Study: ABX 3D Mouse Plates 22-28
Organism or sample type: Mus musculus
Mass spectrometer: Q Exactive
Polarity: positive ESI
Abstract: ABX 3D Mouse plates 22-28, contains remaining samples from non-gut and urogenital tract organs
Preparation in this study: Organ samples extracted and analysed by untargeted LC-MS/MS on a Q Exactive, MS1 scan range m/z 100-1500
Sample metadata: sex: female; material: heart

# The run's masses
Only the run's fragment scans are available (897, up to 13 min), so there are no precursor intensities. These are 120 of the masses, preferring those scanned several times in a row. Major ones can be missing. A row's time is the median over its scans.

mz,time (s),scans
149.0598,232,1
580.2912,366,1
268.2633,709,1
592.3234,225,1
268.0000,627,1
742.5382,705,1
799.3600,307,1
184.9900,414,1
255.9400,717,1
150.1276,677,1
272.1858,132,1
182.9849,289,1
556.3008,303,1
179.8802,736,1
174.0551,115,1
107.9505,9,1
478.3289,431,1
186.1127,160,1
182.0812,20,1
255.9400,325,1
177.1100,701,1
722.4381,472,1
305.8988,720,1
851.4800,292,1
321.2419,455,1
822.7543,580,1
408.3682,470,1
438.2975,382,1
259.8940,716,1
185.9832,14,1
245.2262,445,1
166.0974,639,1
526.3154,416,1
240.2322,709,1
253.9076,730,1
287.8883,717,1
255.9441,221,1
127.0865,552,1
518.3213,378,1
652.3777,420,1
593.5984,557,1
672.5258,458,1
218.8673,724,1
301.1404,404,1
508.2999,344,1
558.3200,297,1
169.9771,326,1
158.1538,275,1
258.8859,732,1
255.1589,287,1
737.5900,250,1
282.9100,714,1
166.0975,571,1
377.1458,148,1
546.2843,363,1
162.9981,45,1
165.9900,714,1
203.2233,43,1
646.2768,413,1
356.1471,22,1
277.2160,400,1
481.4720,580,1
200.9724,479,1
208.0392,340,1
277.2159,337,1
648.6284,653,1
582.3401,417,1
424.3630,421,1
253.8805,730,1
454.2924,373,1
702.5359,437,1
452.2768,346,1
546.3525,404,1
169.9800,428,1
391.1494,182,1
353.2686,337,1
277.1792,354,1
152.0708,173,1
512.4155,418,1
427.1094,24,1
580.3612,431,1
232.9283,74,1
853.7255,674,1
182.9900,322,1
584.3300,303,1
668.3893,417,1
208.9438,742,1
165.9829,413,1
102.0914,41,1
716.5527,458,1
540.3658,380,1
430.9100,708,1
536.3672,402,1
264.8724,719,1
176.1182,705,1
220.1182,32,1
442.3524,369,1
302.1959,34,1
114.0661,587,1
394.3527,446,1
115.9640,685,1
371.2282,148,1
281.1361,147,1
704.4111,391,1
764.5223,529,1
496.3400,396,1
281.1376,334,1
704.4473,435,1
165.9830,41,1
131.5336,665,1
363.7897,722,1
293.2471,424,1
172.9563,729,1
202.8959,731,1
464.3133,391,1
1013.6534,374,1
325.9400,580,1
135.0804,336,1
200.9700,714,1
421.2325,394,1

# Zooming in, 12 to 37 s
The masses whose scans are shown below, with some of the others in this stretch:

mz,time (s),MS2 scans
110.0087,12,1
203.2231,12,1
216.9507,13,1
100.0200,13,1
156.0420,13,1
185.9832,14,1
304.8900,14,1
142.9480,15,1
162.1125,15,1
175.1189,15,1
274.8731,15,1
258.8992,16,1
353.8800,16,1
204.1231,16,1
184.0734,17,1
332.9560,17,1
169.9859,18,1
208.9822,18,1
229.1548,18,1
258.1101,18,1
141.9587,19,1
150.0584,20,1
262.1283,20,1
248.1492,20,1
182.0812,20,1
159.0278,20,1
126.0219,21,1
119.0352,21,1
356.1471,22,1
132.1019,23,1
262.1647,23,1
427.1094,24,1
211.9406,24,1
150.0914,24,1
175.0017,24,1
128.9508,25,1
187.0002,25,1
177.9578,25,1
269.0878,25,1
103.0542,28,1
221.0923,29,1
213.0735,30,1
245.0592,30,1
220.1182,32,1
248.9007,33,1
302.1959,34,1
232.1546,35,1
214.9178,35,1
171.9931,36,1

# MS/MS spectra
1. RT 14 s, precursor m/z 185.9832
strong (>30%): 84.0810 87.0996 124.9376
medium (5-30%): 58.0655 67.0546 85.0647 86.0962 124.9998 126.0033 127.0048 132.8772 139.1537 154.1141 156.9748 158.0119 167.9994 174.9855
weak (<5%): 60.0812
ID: Likely inorganic or metal-containing ion. This scan alone may not settle the call.

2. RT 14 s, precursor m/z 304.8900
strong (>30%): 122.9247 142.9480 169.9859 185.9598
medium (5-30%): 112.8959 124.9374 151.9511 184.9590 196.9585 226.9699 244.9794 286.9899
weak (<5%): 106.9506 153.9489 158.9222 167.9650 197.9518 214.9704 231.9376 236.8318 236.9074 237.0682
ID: Likely inorganic or metal-containing ion.

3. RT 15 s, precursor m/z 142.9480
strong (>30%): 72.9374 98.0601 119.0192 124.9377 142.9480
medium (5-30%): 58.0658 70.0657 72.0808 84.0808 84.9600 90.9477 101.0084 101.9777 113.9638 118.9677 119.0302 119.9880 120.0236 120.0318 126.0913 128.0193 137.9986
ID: Neutral losses: H2O to 124.9377. No confident formula. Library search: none.

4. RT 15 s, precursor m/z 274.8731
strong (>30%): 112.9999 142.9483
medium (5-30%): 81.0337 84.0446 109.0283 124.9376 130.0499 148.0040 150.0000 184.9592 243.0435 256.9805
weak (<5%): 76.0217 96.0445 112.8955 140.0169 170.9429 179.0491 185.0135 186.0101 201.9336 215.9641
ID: Likely inorganic or metal-containing ion. This scan alone may not settle the call.

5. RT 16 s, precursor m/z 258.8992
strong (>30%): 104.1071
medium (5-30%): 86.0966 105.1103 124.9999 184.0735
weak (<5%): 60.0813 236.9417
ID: No confident formula. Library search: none.

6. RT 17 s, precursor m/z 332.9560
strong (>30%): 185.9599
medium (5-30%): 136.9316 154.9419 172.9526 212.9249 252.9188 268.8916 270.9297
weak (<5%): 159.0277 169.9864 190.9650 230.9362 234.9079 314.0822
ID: Likely inorganic or metal-containing ion.

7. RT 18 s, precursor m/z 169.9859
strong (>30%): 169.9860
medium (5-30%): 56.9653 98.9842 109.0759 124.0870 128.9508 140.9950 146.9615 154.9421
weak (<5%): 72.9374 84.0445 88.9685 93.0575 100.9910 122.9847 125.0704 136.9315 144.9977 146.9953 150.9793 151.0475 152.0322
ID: Likely inorganic or metal-containing ion. This scan alone may not settle the call.

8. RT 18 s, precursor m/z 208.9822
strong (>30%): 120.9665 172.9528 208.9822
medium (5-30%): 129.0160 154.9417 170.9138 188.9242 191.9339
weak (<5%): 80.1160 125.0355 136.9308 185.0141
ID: Composition C3H7NaO7P+; not identified further.

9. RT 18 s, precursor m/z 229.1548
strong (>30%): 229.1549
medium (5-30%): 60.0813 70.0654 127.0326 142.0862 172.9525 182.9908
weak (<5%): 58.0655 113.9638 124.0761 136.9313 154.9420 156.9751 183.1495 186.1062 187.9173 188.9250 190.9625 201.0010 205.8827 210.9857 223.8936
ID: Composition C11H21N2O3+; not identified further.

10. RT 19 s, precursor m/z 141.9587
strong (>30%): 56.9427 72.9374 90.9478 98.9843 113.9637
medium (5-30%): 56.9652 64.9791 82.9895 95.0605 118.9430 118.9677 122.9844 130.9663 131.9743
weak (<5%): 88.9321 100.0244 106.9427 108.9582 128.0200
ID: Likely inorganic or metal-containing ion.

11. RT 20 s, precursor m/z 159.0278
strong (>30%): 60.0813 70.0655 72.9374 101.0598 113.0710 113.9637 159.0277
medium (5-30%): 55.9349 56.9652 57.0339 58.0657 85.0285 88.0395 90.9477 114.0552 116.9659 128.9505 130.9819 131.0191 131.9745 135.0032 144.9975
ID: Likely inorganic or metal-containing ion. This scan alone may not settle the call.

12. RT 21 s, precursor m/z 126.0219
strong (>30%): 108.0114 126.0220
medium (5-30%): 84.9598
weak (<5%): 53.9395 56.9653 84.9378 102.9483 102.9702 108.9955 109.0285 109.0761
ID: [M+H]+ of C2H7NO3S: Taurine, NCCS(=O)(=O)O. Likely class: Organic sulfonic acids and derivatives.
Ranked candidates for C2H7NO3S [M+H]+: Taurine, NCCS(=O)(=O)O (0.96); something else (0.04)
Peak formulas, by exact mass: 108.0114 C2H6NO2S+ loss of H2O; 126.0220 C2H8NO3S+ precursor

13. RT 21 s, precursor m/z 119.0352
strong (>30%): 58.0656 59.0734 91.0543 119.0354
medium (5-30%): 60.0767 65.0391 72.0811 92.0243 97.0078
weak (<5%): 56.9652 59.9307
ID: Composition C5H3N4+; not identified further. Another ion of the same compound would help confirm this.

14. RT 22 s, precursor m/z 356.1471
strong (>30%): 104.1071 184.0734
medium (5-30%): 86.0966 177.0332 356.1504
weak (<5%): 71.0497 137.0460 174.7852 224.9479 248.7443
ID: Tentatively the lipid LPC 5:1;O (C13H26NO8P, [M+H]+).
Peak formulas, by exact mass: 86.0966 C5H12N+; 104.1071 C5H14NO+; 184.0734 C5H15NO4P+ loss of C8H12O4; 356.1504 C13H27NO8P+ precursor

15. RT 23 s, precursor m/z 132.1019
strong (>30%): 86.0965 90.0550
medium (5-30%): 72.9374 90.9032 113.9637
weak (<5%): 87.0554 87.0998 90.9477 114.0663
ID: Ion C6H14NO2+, likely [M+H]+ of C6H13NO2; structure open. Likely class: Carboxylic acids and derivatives. This scan alone may not settle the call.
Ranked candidates for C6H13NO2 [M+H]+: 2-(propan-2-ylamino)propanoic acid, CC(C)NC(C)C(=O)O (0.23); Leucine, CC(C)CC(N)C(=O)O (0.07); something else (0.70)
Peak formulas, by exact mass: 86.0965 C5H12N+ loss of CH2O2; 90.0550 C3H8NO2+ loss of C3H6

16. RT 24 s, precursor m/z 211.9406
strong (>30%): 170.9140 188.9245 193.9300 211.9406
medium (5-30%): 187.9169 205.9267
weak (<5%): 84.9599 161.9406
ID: Likely inorganic or metal-containing ion.

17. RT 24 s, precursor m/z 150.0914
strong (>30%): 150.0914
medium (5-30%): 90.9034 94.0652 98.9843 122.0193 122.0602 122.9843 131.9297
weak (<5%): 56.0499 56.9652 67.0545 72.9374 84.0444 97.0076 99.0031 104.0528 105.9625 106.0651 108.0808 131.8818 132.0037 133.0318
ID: Composition C9H12NO+; not identified further.

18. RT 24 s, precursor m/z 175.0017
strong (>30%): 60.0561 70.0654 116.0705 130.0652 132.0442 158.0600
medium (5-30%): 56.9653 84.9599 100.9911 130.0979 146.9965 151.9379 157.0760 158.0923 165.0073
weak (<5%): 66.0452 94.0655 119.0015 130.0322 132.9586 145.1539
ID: No confident formula. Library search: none.

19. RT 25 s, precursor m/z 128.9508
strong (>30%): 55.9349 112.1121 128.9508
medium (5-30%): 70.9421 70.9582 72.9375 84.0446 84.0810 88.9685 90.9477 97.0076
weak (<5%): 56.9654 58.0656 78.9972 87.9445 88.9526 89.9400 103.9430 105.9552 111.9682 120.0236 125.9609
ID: No confident formula. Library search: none.

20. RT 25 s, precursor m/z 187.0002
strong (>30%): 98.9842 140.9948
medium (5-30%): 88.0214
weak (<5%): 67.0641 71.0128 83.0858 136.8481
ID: [M+H]+ of C3H7O7P, probably 3-phosphoglyceric acid, O=C(O)C(O)COP(=O)(O)O. Likely class: Organooxygen compounds.
Ranked candidates for C3H7O7P [M+H]+: 3-phosphoglyceric acid, O=C(O)C(O)COP(=O)(O)O (0.72); 2-phosphoglyceric acid, O=C(O)C(CO)OP(=O)(O)O (0.07); something else (0.21)
Peak formulas, by exact mass: 98.9842 H4O4P+ loss of C3H4O3; 140.9948 C2H6O5P+ loss of CH2O2

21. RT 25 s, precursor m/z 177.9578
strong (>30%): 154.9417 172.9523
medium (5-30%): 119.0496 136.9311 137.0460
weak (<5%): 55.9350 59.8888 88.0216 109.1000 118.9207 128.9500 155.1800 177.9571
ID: Likely inorganic or metal-containing ion.

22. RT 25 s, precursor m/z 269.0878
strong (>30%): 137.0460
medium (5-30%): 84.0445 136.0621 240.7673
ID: Ion C10H13N4O5+, likely [M+H]+ of C10H12N4O5; structure open.
Peak formulas, by exact mass: 84.0445 C4H6NO+ loss of C6H7N3O4; 137.0460 C5H5N4O+ loss of C5H8O4

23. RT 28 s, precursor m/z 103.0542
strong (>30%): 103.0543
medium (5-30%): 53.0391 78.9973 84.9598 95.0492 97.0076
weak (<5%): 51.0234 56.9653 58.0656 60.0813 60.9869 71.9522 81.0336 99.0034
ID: Composition C8H7+; not identified further. This scan alone may not settle the call.

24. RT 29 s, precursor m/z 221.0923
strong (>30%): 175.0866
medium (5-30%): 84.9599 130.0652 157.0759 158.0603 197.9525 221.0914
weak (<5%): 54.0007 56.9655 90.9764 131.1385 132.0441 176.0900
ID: Tentatively Oxindolylalanine, NC(CC1C(=O)Nc2ccccc21)C(=O)O (C11H12N2O3, [M+H]+).
Ranked candidates for C11H12N2O3 [M+H]+: Oxindolylalanine, NC(CC1C(=O)Nc2ccccc21)C(=O)O (0.65); O=C(O)C1CC2c3ccccc3NOC2N1 (0.06); something else (0.29)
Peak formulas, by exact mass: 130.0652 C9H8N+ loss of C2H5NO3; 157.0759 C10H9N2+ loss of CH2O2 + H2O; 158.0603 C10H8NO+ loss of CH5NO2; 175.0866 C10H11N2O+ loss of CH2O2; 221.0914 C11H13N2O3+ precursor

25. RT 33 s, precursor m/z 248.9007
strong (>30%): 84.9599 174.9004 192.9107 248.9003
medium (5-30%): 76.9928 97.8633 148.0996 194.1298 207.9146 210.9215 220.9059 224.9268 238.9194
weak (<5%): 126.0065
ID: Likely inorganic or metal-containing ion.

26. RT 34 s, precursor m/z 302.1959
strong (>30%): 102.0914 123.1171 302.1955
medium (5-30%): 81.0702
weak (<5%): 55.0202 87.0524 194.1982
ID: Tentatively CC1(C)CC(OC(=O)CCC(=O)O)CC(C)(C)N1CCO (C15H27NO5, [M+H]+).
Ranked candidates for C15H27NO5 [M+H]+: CC1(C)CC(OC(=O)CCC(=O)O)CC(C)(C)N1CCO (0.64); CC1(C)CC(O)CC(C)(C)N1CCOC(=O)CCC(=O)O (0.05); CCON1C(C)(C)CC(OC(=O)CCC(=O)O)CC1(C)C (0.04); CC(O)N1C(C)(C)CC(OC(=O)CCC(=O)O)CC1(C)C (0.03); something else (0.24)
Peak formulas, by exact mass: 81.0702 C6H9+; 102.0914 C5H12NO+; 123.1171 C9H15+ loss of C6H13NO5; 302.1955 C15H28NO5+ precursor

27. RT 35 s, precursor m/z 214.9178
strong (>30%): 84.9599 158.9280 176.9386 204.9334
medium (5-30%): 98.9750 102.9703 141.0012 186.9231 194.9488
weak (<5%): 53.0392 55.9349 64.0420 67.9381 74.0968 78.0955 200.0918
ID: Likely inorganic or metal-containing ion.

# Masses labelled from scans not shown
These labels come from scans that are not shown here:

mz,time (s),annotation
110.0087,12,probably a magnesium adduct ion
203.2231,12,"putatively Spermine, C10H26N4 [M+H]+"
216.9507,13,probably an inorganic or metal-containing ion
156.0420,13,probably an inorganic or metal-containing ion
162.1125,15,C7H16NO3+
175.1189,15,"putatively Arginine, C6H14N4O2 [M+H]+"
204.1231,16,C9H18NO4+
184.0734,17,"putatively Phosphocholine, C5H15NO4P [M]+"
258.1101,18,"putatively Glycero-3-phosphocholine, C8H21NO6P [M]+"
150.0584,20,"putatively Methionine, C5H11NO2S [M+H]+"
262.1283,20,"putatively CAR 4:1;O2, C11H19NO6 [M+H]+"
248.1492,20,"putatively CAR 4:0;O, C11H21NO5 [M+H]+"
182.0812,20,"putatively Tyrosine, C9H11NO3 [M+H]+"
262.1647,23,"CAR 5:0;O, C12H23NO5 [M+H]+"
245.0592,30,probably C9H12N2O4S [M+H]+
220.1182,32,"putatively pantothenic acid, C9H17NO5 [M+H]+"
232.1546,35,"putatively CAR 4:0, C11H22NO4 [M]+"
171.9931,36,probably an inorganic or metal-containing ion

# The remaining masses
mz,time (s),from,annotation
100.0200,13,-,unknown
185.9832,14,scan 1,probably an inorganic or metal-containing ion
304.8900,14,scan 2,probably an inorganic or metal-containing ion
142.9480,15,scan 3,unknown
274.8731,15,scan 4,probably an inorganic or metal-containing ion
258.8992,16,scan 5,unknown
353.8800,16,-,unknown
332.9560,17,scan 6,probably an inorganic or metal-containing ion
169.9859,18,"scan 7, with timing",probably [M+2Na-H]+ of the molecule that gives 126.0219 (Taurine)
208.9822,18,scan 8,probably C3H7NaO7P+
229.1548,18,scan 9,probably C11H21N2O3+
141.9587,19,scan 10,probably an inorganic or metal-containing ion
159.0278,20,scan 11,probably an inorganic or metal-containing ion
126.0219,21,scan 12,"Taurine, C2H7NO3S [M+H]+"
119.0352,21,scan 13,probably C5H3N4+
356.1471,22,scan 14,"tentatively LPC 5:1;O, C13H26NO8P [M+H]+"
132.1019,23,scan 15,probably C6H13NO2 [M+H]+
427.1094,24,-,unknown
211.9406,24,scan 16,probably an inorganic or metal-containing ion
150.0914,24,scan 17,probably C9H12NO+
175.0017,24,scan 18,unknown
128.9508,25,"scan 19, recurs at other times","unknown (perhaps background, or a peak's tail)"
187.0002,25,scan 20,"likely 3-phosphoglyceric acid, C3H7O7P [M+H]+"
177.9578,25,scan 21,probably an inorganic or metal-containing ion
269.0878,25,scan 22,probably C10H12N4O5 [M+H]+
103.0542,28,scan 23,probably C8H7+
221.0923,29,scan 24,"tentatively Oxindolylalanine, C11H12N2O3 [M+H]+"
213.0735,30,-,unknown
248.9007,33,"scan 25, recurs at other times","probably an inorganic or metal-containing ion (perhaps background, or a peak's tail)"
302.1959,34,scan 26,"tentatively CC1(C)CC(OC(=O)CCC(=O)O)CC(C)(C)N1CCO, C15H27NO5 [M+H]+, usually a lab contaminant"
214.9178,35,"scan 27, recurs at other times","probably an inorganic or metal-containing ion (perhaps background, or a peak's tail)"

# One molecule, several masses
- At 21 s, 2 masses probably come from one molecule, Taurine (C2H7NO3S): 126.0219 [M+H]+ and 169.9859 [M+2Na-H]+.